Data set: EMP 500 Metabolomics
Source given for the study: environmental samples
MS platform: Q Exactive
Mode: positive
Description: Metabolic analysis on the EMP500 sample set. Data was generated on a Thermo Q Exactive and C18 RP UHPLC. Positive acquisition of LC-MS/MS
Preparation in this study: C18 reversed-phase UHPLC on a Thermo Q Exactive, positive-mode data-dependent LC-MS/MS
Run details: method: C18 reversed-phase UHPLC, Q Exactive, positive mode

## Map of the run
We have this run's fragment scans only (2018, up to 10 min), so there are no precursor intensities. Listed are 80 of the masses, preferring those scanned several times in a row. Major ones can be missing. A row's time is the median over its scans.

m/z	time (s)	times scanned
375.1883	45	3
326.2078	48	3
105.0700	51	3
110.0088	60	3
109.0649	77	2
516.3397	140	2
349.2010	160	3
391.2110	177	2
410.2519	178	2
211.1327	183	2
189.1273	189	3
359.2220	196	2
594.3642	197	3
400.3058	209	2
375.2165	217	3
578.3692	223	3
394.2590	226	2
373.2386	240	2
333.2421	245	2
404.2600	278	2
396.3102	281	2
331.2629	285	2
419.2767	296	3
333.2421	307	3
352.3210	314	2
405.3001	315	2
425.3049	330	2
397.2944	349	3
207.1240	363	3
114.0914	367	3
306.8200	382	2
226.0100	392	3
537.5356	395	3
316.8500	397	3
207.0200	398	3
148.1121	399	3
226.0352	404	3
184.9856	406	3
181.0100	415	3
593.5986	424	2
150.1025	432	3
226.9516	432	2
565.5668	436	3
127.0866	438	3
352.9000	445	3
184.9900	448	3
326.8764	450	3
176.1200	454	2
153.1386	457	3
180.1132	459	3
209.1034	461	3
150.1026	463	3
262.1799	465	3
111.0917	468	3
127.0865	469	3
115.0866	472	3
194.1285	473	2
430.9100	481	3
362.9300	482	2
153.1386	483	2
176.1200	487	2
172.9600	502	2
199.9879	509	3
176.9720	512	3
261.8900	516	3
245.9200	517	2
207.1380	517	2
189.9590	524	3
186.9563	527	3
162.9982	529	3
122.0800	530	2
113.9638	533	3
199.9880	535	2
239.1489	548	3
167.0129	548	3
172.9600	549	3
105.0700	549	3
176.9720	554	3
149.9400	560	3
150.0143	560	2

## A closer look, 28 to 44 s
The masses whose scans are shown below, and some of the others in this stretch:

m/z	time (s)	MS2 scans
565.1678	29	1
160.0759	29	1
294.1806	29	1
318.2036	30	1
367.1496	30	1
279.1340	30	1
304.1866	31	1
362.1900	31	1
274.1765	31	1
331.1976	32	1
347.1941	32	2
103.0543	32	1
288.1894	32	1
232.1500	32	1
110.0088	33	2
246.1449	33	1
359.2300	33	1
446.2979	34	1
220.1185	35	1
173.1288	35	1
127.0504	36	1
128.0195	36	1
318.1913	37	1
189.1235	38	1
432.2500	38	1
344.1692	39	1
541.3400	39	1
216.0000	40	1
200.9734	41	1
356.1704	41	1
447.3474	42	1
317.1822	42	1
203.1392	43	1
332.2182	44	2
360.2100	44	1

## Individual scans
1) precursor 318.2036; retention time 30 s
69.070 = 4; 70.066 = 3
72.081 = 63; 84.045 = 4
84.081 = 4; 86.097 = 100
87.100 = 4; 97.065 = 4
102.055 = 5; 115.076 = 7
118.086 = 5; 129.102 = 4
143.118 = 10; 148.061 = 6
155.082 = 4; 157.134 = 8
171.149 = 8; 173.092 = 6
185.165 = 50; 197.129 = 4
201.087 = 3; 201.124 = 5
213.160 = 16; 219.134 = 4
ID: Likely formula C14H27N3O5 ([M+H]+, ion C14H28N3O5+). Confidence 0.97. Likely class: Polypeptides.
Ranked candidates for C14H27N3O5 [M+H]+:
  Val-Ile-Ser, CCC(C)C(NC(=O)C(N)C(C)C)C(=O)NC(CO)C(=O)O: 13%
  Val-Leu-Ser, CC(C)CC(NC(=O)C(N)C(C)C)C(=O)NC(CO)C(=O)O: 6%
  Ile-Val-Ser, CCC(C)C(N)C(=O)NC(C(=O)NC(CO)C(=O)O)C(C)C: 6%
  Leu-Val-Ser, CC(C)CC(N)C(=O)NC(C(=O)NC(CO)C(=O)O)C(C)C: 3%
  other: 72%
Assigned peaks:
  m/z 219.134 C9H19N2O4+ (C5H9NO lost)
  m/z 213.160 C11H21N2O2+
  m/z 201.124 C9H17N2O3+
  m/z 185.165 C10H21N2O+
  m/z 173.092 C7H13N2O3+
  m/z 171.149 C9H19N2O+
  m/z 157.134 C8H17N2O+
  m/z 148.061 C5H10NO4+
  m/z 143.118 C7H15N2O+
  m/z 118.086 C5H12NO2+
  m/z 115.076 C6H11O2+
  m/z 102.055 C4H8NO2+
  m/z 97.065 C6H9O+
  m/z 86.097 C5H12N+
  m/z 84.081 C5H10N+
  m/z 84.045 C4H6NO+
  m/z 72.081 C4H10N+

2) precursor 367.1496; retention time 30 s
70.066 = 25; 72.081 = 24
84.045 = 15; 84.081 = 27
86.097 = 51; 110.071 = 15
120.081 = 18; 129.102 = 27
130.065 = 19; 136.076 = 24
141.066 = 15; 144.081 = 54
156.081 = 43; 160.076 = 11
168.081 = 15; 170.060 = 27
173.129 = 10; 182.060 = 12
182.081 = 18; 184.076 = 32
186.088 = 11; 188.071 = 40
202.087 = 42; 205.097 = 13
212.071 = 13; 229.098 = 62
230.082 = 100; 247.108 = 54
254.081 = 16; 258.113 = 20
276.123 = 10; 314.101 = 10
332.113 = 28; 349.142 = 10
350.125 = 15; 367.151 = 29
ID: Formula candidates: C17H23N2O7+, score 0.87. The first would be C17H22N2O7 as [M+H]+. Assuming C17H23N2O7+: assigned product ions: 350.125 C17H20NO7+, 332.113 C17H18NO6+, 314.101 C17H16NO5+, 276.123 C15H18NO4+, 258.113 C15H16NO3+, 254.081 C15H12NO3+, 247.108 C13H15N2O3+, 230.082 C13H12NO3+, 229.098 C13H13N2O2+, 205.097 C11H13N2O2+, 202.087 C12H12NO2+, 188.071 C11H10NO2+, 184.076 C12H10NO+, 182.081 C9H12NO3+, 182.060 C12H8NO+, 173.129 C8H17N2O2+, 170.060 C11H8NO+, 168.081 C12H10N+, 160.076 C10H10NO+, 156.081 C11H10N+, 144.081 C10H10N+, 141.066 C6H9N2O2+, 136.076 C8H10NO+, 130.065 C9H8N+, 129.102 C6H13N2O+, 120.081 C8H10N+, 86.097 C5H12N+, 84.081 C5H10N+, 84.045 C4H6NO+, 72.081 C4H10N+, 70.066 C4H8N+. Precursor loses H2O + NH3 to 332.113, C6H10O5 to 205.097.

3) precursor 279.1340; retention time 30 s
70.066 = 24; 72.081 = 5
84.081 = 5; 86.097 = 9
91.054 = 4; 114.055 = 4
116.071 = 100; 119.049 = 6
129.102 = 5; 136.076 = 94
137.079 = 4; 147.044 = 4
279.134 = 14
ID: [M+H]+, C14H18N2O4, NC(Cc1ccc(O)cc1)C(=O)N1CCCC1C(=O)O, tyrosyl-proline [level 2]. (Organic acids and derivatives > Carboxylic acids and derivatives).
Assigned peaks:
  m/z 279.134 C14H19N2O4+ precursor
  m/z 147.044 C9H7O2+
  m/z 136.076 C8H10NO+ tyrosine immonium
  m/z 119.049 C8H7O+
  m/z 116.071 C5H10NO2+ (piece *N1CCCC1C(=O)O)
  m/z 114.055 C5H8NO2+ (piece *N1CCCC1C(=O)O)
  m/z 91.054 C7H7+ benzyl/tropylium
  m/z 86.097 C5H12N+
  m/z 84.081 C5H10N+
  m/z 72.081 C4H10N+
  m/z 70.066 C4H8N+ pyrrolinium (proline/pyrrolidine immonium)

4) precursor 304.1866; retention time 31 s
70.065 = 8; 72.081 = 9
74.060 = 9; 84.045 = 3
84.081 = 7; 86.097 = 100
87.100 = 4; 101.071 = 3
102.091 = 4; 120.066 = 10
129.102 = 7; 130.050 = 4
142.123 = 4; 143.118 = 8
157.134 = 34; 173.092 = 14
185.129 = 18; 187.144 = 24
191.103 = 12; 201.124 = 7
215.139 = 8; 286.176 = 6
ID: Likely formula C13H25N3O5 ([M+H]+, ion C13H26N3O5+). Confidence 1.00. Likely class: Polypeptides.
Ranked candidates for C13H25N3O5 [M+H]+:
  Ile-Ala-Thr, CCC(C)C(N)C(=O)NC(C)C(=O)NC(C(=O)O)C(C)O: 24%
  Leu-Ala-Thr, CC(C)CC(N)C(=O)NC(C)C(=O)NC(C(=O)O)C(C)O: 6%
  other: 70%
Assigned peaks:
  m/z 286.176 C13H24N3O4+ (H2O lost)
  m/z 215.139 C10H19N2O3+ (C3H7NO2 lost)
  m/z 201.124 C9H17N2O3+
  m/z 191.103 C7H15N2O4+
  m/z 187.144 C9H19N2O2+
  m/z 185.129 C9H17N2O2+
  m/z 173.092 C7H13N2O3+
  m/z 157.134 C8H17N2O+
  m/z 143.118 C7H15N2O+
  m/z 129.102 C6H13N2O+
  m/z 120.066 C4H10NO3+
  m/z 86.097 C5H12N+
  m/z 84.081 C5H10N+
  m/z 74.060 C3H8NO+
  m/z 72.081 C4H10N+
  m/z 70.065 C4H8N+

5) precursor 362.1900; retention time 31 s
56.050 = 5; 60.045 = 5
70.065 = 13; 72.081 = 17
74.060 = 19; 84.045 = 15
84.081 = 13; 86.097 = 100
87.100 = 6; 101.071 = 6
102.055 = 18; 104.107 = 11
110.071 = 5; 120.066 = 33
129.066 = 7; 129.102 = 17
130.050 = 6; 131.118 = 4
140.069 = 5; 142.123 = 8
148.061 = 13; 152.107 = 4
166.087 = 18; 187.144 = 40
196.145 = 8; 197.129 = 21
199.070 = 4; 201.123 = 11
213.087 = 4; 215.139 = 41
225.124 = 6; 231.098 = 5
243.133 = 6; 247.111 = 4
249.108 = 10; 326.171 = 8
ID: Likely formula C15H27N3O7 ([M+H]+, ion C15H28N3O7+). Confidence 0.97. Likely class: Polypeptides.
Ranked candidates for C15H27N3O7 [M+H]+:
  Leu-Thr-Glu, CC(C)CC(N)C(=O)NC(C(=O)NC(CCC(=O)O)C(=O)O)C(C)O: 12%
  Ile-Thr-Glu, CCC(C)C(N)C(=O)NC(C(=O)NC(CCC(=O)O)C(=O)O)C(C)O: 9%
  other: 79%
Assigned peaks:
  m/z 326.171 C15H24N3O5+ (2 H2O lost)
  m/z 249.108 C9H17N2O6+
  m/z 243.133 C11H19N2O4+
  m/z 231.098 C9H15N2O5+
  m/z 225.124 C11H17N2O3+
  m/z 215.139 C10H19N2O3+
  m/z 213.087 C9H13N2O4+
  m/z 201.123 C9H17N2O3+
  m/z 197.129 C10H17N2O2+
  m/z 196.145 C10H18N3O+
  m/z 187.144 C9H19N2O2+
  m/z 166.087 C9H12NO2+
  m/z 152.107 C9H14NO+
  m/z 148.061 C5H10NO4+
  m/z 142.123 C8H16NO+
  m/z 131.118 C6H15N2O+
  m/z 130.050 C5H8NO3+
  m/z 129.102 C6H13N2O+
  m/z 129.066 C5H9N2O2+
  m/z 120.066 C4H10NO3+
  m/z 110.071 C5H8N3+
  m/z 104.107 C5H14NO+
  m/z 102.055 C4H8NO2+
  m/z 101.071 C4H9N2O+
  m/z 86.097 C5H12N+
  m/z 84.081 C5H10N+
  m/z 84.045 C4H6NO+
  m/z 74.060 C3H8NO+
  m/z 72.081 C4H10N+
  m/z 70.065 C4H8N+
  m/z 60.045 C2H6NO+
  m/z 56.050 C3H6N+

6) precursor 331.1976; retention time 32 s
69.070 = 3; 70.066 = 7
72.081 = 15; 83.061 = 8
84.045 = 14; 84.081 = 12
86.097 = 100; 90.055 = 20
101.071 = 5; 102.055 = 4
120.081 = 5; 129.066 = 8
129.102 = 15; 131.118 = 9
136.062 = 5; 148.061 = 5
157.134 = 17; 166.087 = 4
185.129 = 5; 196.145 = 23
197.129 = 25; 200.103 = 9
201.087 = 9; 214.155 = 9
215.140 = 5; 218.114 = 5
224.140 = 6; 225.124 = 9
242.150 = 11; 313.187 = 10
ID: Likely formula C14H26N4O5 ([M+H]+, ion C14H27N4O5+). Confidence 0.98.
Ranked candidates for C14H26N4O5 [M+H]+:
  Gln-Leu-Ala, CC(C)CC(NC(=O)C(N)CCC(N)=O)C(=O)NC(C)C(=O)O: 12%
  Gln-Ile-Ala, CCC(C)C(NC(=O)C(N)CCC(N)=O)C(=O)NC(C)C(=O)O: 5%
  other: 83%
Assigned peaks:
  m/z 313.187 C14H25N4O4+ (H2O lost)
  m/z 242.150 C11H20N3O3+ (C3H7NO2 lost)
  m/z 225.124 C11H17N2O3+
  m/z 224.140 C11H18N3O2+
  m/z 218.114 C8H16N3O4+
  m/z 215.140 C10H19N2O3+
  m/z 214.155 C10H20N3O2+
  m/z 201.087 C8H13N2O4+
  m/z 200.103 C8H14N3O3+
  m/z 197.129 C10H17N2O2+
  m/z 196.145 C10H18N3O+
  m/z 185.129 C9H17N2O2+
  m/z 166.087 C9H12NO2+
  m/z 157.134 C8H17N2O+
  m/z 148.061 C5H10NO4+
  m/z 131.118 C6H15N2O+
  m/z 129.102 C6H13N2O+
  m/z 129.066 C5H9N2O2+
  m/z 120.081 C8H10N+
  m/z 102.055 C4H8NO2+
  m/z 101.071 C4H9N2O+
  m/z 90.055 C3H8NO2+
  m/z 86.097 C5H12N+
  m/z 84.081 C5H10N+
  m/z 84.045 C4H6NO+
  m/z 83.061 C4H7N2+
  m/z 72.081 C4H10N+
  m/z 70.066 C4H8N+

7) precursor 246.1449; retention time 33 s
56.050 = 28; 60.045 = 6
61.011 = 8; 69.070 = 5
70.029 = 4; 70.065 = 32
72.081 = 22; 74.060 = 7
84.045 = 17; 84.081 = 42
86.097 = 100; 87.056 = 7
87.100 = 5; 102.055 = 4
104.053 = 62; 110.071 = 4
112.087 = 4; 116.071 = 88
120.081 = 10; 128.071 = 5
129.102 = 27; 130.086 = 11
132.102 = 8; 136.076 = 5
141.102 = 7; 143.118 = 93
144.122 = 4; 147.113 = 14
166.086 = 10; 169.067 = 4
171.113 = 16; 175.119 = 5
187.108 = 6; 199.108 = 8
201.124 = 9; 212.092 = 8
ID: Likely formula C10H19N3O4 ([M+H]+, ion C10H20N3O4+). Confidence 0.97. Likely class: Carboxylic acids and derivatives.
Ranked candidates for C10H19N3O4 [M+H]+:
  Gly-Leu-Gly, CC(C)CC(NC(=O)CN)C(=O)NCC(=O)O: 10%
  Gly-Ile-Gly, CCC(C)C(NC(=O)CN)C(=O)NCC(=O)O: 6%
  other: 84%
Assigned peaks:
  m/z 201.124 C9H17N2O3+ (CH3NO lost)
  m/z 199.108 C9H15N2O3+ (CH5NO lost)
  m/z 187.108 C8H15N2O3+ (C2H5NO lost)
  m/z 171.113 C8H15N2O2+ (C2H5NO2 lost)
  m/z 166.086 C9H12NO2+
  m/z 147.113 C6H15N2O2+ (C4H5NO2 lost)
  m/z 143.118 C7H15N2O+
  m/z 141.102 C7H13N2O+
  m/z 136.076 C8H10NO+
  m/z 132.102 C6H14NO2+
  m/z 130.086 C6H12NO2+
  m/z 129.102 C6H13N2O+
  m/z 128.071 C6H10NO2+
  m/z 120.081 C8H10N+
  m/z 116.071 C5H10NO2+
  m/z 110.071 C5H8N3+
  m/z 102.055 C4H8NO2+
  m/z 87.056 C3H7N2O+
  m/z 86.097 C5H12N+
  m/z 84.081 C5H10N+
  m/z 84.045 C4H6NO+
  m/z 74.060 C3H8NO+
  m/z 72.081 C4H10N+
  m/z 70.065 C4H8N+
  m/z 69.070 C5H9+
  m/z 60.045 C2H6NO+
  m/z 56.050 C3H6N+

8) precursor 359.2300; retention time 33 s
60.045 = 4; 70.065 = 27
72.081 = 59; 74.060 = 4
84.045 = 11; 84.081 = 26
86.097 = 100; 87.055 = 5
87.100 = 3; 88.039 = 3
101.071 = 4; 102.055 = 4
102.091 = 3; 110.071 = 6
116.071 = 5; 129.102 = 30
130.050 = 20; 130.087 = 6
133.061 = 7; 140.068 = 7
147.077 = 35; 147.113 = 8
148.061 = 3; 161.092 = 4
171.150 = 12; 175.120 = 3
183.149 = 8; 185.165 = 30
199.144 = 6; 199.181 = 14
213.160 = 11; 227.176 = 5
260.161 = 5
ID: Likely formula C16H30N4O5 ([M+H]+, ion C16H31N4O5+). Confidence 0.98. Likely class: Polypeptides.
Assigned peaks:
  m/z 260.161 C11H22N3O4+ (C5H9NO lost)
  m/z 227.176 C12H23N2O2+
  m/z 213.160 C11H21N2O2+
  m/z 199.181 C11H23N2O+
  m/z 199.144 C10H19N2O2+
  m/z 185.165 C10H21N2O+
  m/z 183.149 C10H19N2O+
  m/z 171.150 C9H19N2O+
  m/z 161.092 C6H13N2O3+
  m/z 147.113 C6H15N2O2+
  m/z 147.077 C5H11N2O3+
  m/z 133.061 C4H9N2O3+
  m/z 130.087 C6H12NO2+
  m/z 130.050 C5H8NO3+
  m/z 129.102 C6H13N2O+
  m/z 116.071 C5H10NO2+
  m/z 110.071 C5H8N3+
  m/z 102.055 C4H8NO2+
  m/z 87.055 C3H7N2O+
  m/z 86.097 C5H12N+
  m/z 84.081 C5H10N+
  m/z 84.045 C4H6NO+
  m/z 72.081 C4H10N+
  m/z 70.065 C4H8N+

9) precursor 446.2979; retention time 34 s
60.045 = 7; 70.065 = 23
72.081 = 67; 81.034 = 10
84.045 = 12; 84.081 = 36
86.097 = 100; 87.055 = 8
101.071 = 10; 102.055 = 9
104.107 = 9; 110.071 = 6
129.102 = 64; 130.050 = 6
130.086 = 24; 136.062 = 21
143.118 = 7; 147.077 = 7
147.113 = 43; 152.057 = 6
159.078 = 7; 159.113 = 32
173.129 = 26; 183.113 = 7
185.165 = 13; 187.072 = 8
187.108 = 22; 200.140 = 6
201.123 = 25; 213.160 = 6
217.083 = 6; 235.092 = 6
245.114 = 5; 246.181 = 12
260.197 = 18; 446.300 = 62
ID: Likely formula C20H39N5O6 ([M+H]+, ion C20H40N5O6+). Confidence 0.91. Likely class: Polypeptides.
Assigned peaks:
  m/z 446.300 C20H40N5O6+ precursor
  m/z 260.197 C12H26N3O3+
  m/z 246.181 C11H24N3O3+
  m/z 245.114 C10H17N2O5+
  m/z 235.092 C8H15N2O6+
  m/z 217.083 C8H13N2O5+
  m/z 213.160 C11H21N2O2+
  m/z 201.123 C9H17N2O3+
  m/z 200.140 C9H18N3O2+
  m/z 187.108 C8H15N2O3+
  m/z 187.072 C7H11N2O4+
  m/z 185.165 C10H21N2O+
  m/z 183.113 C9H15N2O2+
  m/z 173.129 C8H17N2O2+
  m/z 159.113 C7H15N2O2+
  m/z 159.078 C6H11N2O3+
  m/z 152.057 C5H6N5O+
  m/z 147.113 C6H15N2O2+
  m/z 147.077 C5H11N2O3+
  m/z 143.118 C7H15N2O+
  m/z 136.062 C5H6N5+
  m/z 130.086 C6H12NO2+
  m/z 130.050 C5H8NO3+
  m/z 129.102 C6H13N2O+
  m/z 110.071 C5H8N3+
  m/z 104.107 C5H14NO+
  m/z 102.055 C4H8NO2+
  m/z 101.071 C4H9N2O+
  m/z 87.055 C3H7N2O+
  m/z 86.097 C5H12N+
  m/z 84.081 C5H10N+
  m/z 84.045 C4H6NO+
  m/z 81.034 C5H5O+
  m/z 72.081 C4H10N+
  m/z 70.065 C4H8N+
  m/z 60.045 C2H6NO+

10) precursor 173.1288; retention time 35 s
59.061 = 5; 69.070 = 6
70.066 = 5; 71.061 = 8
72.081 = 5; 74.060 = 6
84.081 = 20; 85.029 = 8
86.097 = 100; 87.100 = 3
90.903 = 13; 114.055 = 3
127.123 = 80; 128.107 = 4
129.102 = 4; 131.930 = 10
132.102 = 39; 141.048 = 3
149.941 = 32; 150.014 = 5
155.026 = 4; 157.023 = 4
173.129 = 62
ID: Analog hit: Gly-Ile | CCC(C)C(NC(=O)CN)C(=O)O | [M+H]+ | delta -15.9949 | -O. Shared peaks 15, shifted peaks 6. So [M+H]+ of C8H16N2O2. The scaffold is a hypothesis.
Assigned peaks:
  m/z 173.129 C8H17N2O2+ precursor
  m/z 132.102 C6H14NO2+ (C2H3N lost)
  m/z 129.102 C6H13N2O+ (C2H4O lost)
  m/z 128.107 C7H14NO+ (CH3NO lost)
  m/z 127.123 C7H15N2+ (CH2O2 lost)
  m/z 114.055 C5H8NO2+ (C3H9N lost)
  m/z 86.097 C5H12N+ (C3H5NO2 lost)
  m/z 84.081 C5H10N+ (C3H7NO2 lost)
  m/z 74.060 C3H8NO+ (C5H9NO lost)
  m/z 72.081 C4H10N+
  m/z 70.066 C4H8N+
  m/z 69.070 C5H9+
  m/z 59.061 C2H7N2+

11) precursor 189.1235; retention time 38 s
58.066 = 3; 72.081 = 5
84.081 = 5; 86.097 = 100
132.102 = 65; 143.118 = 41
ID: Likely formula C8H16N2O3 ([M+H]+, ion C8H17N2O3+). Confidence 0.96. Likely class: Carboxylic acids and derivatives.
Ranked candidates for C8H16N2O3 [M+H]+:
  Gly-Ile, CCC(C)C(NC(=O)CN)C(=O)O: 15%
  Gly-Leu, CC(C)CC(NC(=O)CN)C(=O)O: 12%
  other: 73%
Assigned peaks:
  m/z 143.118 C7H15N2O+ (CH2O2 lost)
  m/z 132.102 C6H14NO2+ (C2H3NO lost)
  m/z 86.097 C5H12N+
  m/z 84.081 C5H10N+
  m/z 72.081 C4H10N+

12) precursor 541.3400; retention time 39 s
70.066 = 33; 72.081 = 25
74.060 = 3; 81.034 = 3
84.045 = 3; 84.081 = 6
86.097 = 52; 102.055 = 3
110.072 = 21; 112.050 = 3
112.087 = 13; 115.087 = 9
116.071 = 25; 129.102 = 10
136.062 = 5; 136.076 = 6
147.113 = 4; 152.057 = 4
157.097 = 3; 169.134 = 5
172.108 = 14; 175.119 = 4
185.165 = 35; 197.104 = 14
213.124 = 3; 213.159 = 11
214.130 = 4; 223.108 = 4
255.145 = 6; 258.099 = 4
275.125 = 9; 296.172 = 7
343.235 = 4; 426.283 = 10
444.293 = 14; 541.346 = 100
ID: Fragments with one fitting formula: 147.113 C6H15N2O2+, 136.076 C8H10NO+, 116.071 C5H10NO2+, 115.087 C5H11N2O+, 112.050 C4H6N3O+, 102.055 C4H8NO2+, 86.097 C5H12N+, 84.081 C5H10N+, 84.045 C4H6NO+, 81.034 C5H5O+, 74.060 C3H8NO+, 72.081 C4H10N+, 70.066 C4H8N+. Commonly read as 86.097 (leucine or isoleucine immonium), 70.066 (proline immonium), though other structures fit.

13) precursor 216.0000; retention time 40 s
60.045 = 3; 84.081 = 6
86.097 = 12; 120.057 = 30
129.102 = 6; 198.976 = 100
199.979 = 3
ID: Ion formula C8H11BrNO+; adduct and structure open. Confidence 1.00.
Assigned peaks:
  m/z 198.976 C8H8BrO+ (NH3 lost)
  m/z 120.057 C8H8O+•
  m/z 84.081 C5H10N+

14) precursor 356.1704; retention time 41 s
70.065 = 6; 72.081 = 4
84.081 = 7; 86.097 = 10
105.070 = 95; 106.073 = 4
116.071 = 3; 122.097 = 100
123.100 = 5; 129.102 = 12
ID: Fragments with one fitting formula: 122.097 C8H12N+, 105.070 C8H9+, 86.097 C5H12N+, 84.081 C5H10N+, 70.065 C4H8N+.

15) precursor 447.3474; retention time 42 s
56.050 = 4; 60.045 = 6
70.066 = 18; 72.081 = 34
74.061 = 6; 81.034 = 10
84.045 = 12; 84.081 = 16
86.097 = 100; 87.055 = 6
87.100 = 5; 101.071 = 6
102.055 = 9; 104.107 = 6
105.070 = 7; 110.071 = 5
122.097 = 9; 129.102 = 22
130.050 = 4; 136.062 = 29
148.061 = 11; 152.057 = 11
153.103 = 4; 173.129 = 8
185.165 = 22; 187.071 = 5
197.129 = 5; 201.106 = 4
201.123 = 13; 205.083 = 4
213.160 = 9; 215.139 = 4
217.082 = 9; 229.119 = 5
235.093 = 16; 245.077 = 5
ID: Fragments with one fitting formula: 122.097 C8H12N+, 105.070 C8H9+, 104.107 C5H14NO+, 102.055 C4H8NO2+, 101.071 C4H9N2O+, 87.055 C3H7N2O+, 86.097 C5H12N+, 84.081 C5H10N+, 84.045 C4H6NO+, 81.034 C5H5O+, 74.061 C3H8NO+, 72.081 C4H10N+, 70.066 C4H8N+, 60.045 C2H6NO+. Commonly read as 86.097 (leucine or isoleucine immonium), 84.081 (lysine or pipecolate immonium), 70.066 (proline immonium), though other structures fit.

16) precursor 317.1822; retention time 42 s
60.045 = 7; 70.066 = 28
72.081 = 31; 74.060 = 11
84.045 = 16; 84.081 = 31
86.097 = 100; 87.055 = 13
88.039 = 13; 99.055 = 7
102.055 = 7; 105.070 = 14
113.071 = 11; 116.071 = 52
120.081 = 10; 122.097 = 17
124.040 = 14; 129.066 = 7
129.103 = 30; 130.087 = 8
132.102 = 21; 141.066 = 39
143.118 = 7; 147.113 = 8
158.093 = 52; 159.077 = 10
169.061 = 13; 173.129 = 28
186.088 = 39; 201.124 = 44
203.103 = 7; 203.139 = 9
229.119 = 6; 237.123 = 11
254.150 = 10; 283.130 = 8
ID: Likely formula C13H24N4O5 ([M+H]+, ion C13H25N4O5+). Confidence 0.96.
Assigned peaks:
  m/z 254.150 C12H20N3O3+ (CH5NO2 lost)
  m/z 237.123 C12H17N2O3+
  m/z 229.119 C10H17N2O4+ (C3H8N2O lost)
  m/z 203.139 C9H19N2O3+
  m/z 203.103 C8H15N2O4+
  m/z 201.124 C9H17N2O3+
  m/z 186.088 C7H12N3O3+
  m/z 173.129 C8H17N2O2+
  m/z 169.061 C7H9N2O3+
  m/z 159.077 C6H11N2O3+
  m/z 158.093 C6H12N3O2+
  m/z 147.113 C6H15N2O2+
  m/z 143.118 C7H15N2O+
  m/z 141.066 C6H9N2O2+
  m/z 132.102 C6H14NO2+
  m/z 130.087 C6H12NO2+
  m/z 129.103 C6H13N2O+
  m/z 129.066 C5H9N2O2+
  m/z 124.040 C6H6NO2+
  m/z 122.097 C8H12N+
  m/z 120.081 C8H10N+
  m/z 116.071 C5H10NO2+
  m/z 113.071 C5H9N2O+
  m/z 105.070 C8H9+
  m/z 102.055 C4H8NO2+
  m/z 99.055 C4H7N2O+
  m/z 88.039 C3H6NO2+
  m/z 87.055 C3H7N2O+
  m/z 86.097 C5H12N+
  m/z 84.081 C5H10N+
  m/z 84.045 C4H6NO+
  m/z 74.060 C3H8NO+
  m/z 72.081 C4H10N+
  m/z 70.066 C4H8N+
  m/z 60.045 C2H6NO+

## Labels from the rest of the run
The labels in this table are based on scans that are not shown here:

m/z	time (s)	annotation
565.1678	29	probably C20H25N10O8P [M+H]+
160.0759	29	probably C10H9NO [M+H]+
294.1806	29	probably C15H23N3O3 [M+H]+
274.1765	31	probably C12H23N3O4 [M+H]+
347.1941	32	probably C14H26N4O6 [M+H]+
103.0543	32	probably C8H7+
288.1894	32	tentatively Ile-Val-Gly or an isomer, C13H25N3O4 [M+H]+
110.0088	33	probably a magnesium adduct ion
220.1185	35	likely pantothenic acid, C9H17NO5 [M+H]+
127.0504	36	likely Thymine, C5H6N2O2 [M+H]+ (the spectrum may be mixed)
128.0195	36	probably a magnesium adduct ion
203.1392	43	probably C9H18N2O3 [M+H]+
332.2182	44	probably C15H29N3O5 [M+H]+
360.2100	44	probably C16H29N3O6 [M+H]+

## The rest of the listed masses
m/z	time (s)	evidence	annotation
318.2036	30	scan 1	probably C14H27N3O5 [M+H]+
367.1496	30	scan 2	no label
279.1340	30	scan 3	putatively tyrosyl-proline, C14H18N2O4 [M+H]+
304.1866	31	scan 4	probably C13H25N3O5 [M+H]+
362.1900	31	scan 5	probably C15H27N3O7 [M+H]+
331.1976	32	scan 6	probably C14H26N4O5 [M+H]+
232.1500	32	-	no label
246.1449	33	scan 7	probably C10H19N3O4 [M+H]+
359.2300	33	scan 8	probably C16H30N4O5 [M+H]+
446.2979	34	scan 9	probably C20H39N5O6 [M+H]+
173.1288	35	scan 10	probably C8H16N2O2 [M+H]+
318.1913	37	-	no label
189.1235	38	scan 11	probably C8H16N2O3 [M+H]+
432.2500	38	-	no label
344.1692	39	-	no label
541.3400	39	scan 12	no label
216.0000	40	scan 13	C8H11BrNO+
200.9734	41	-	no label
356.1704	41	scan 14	no label
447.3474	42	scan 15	no label
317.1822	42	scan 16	probably C13H24N4O5 [M+H]+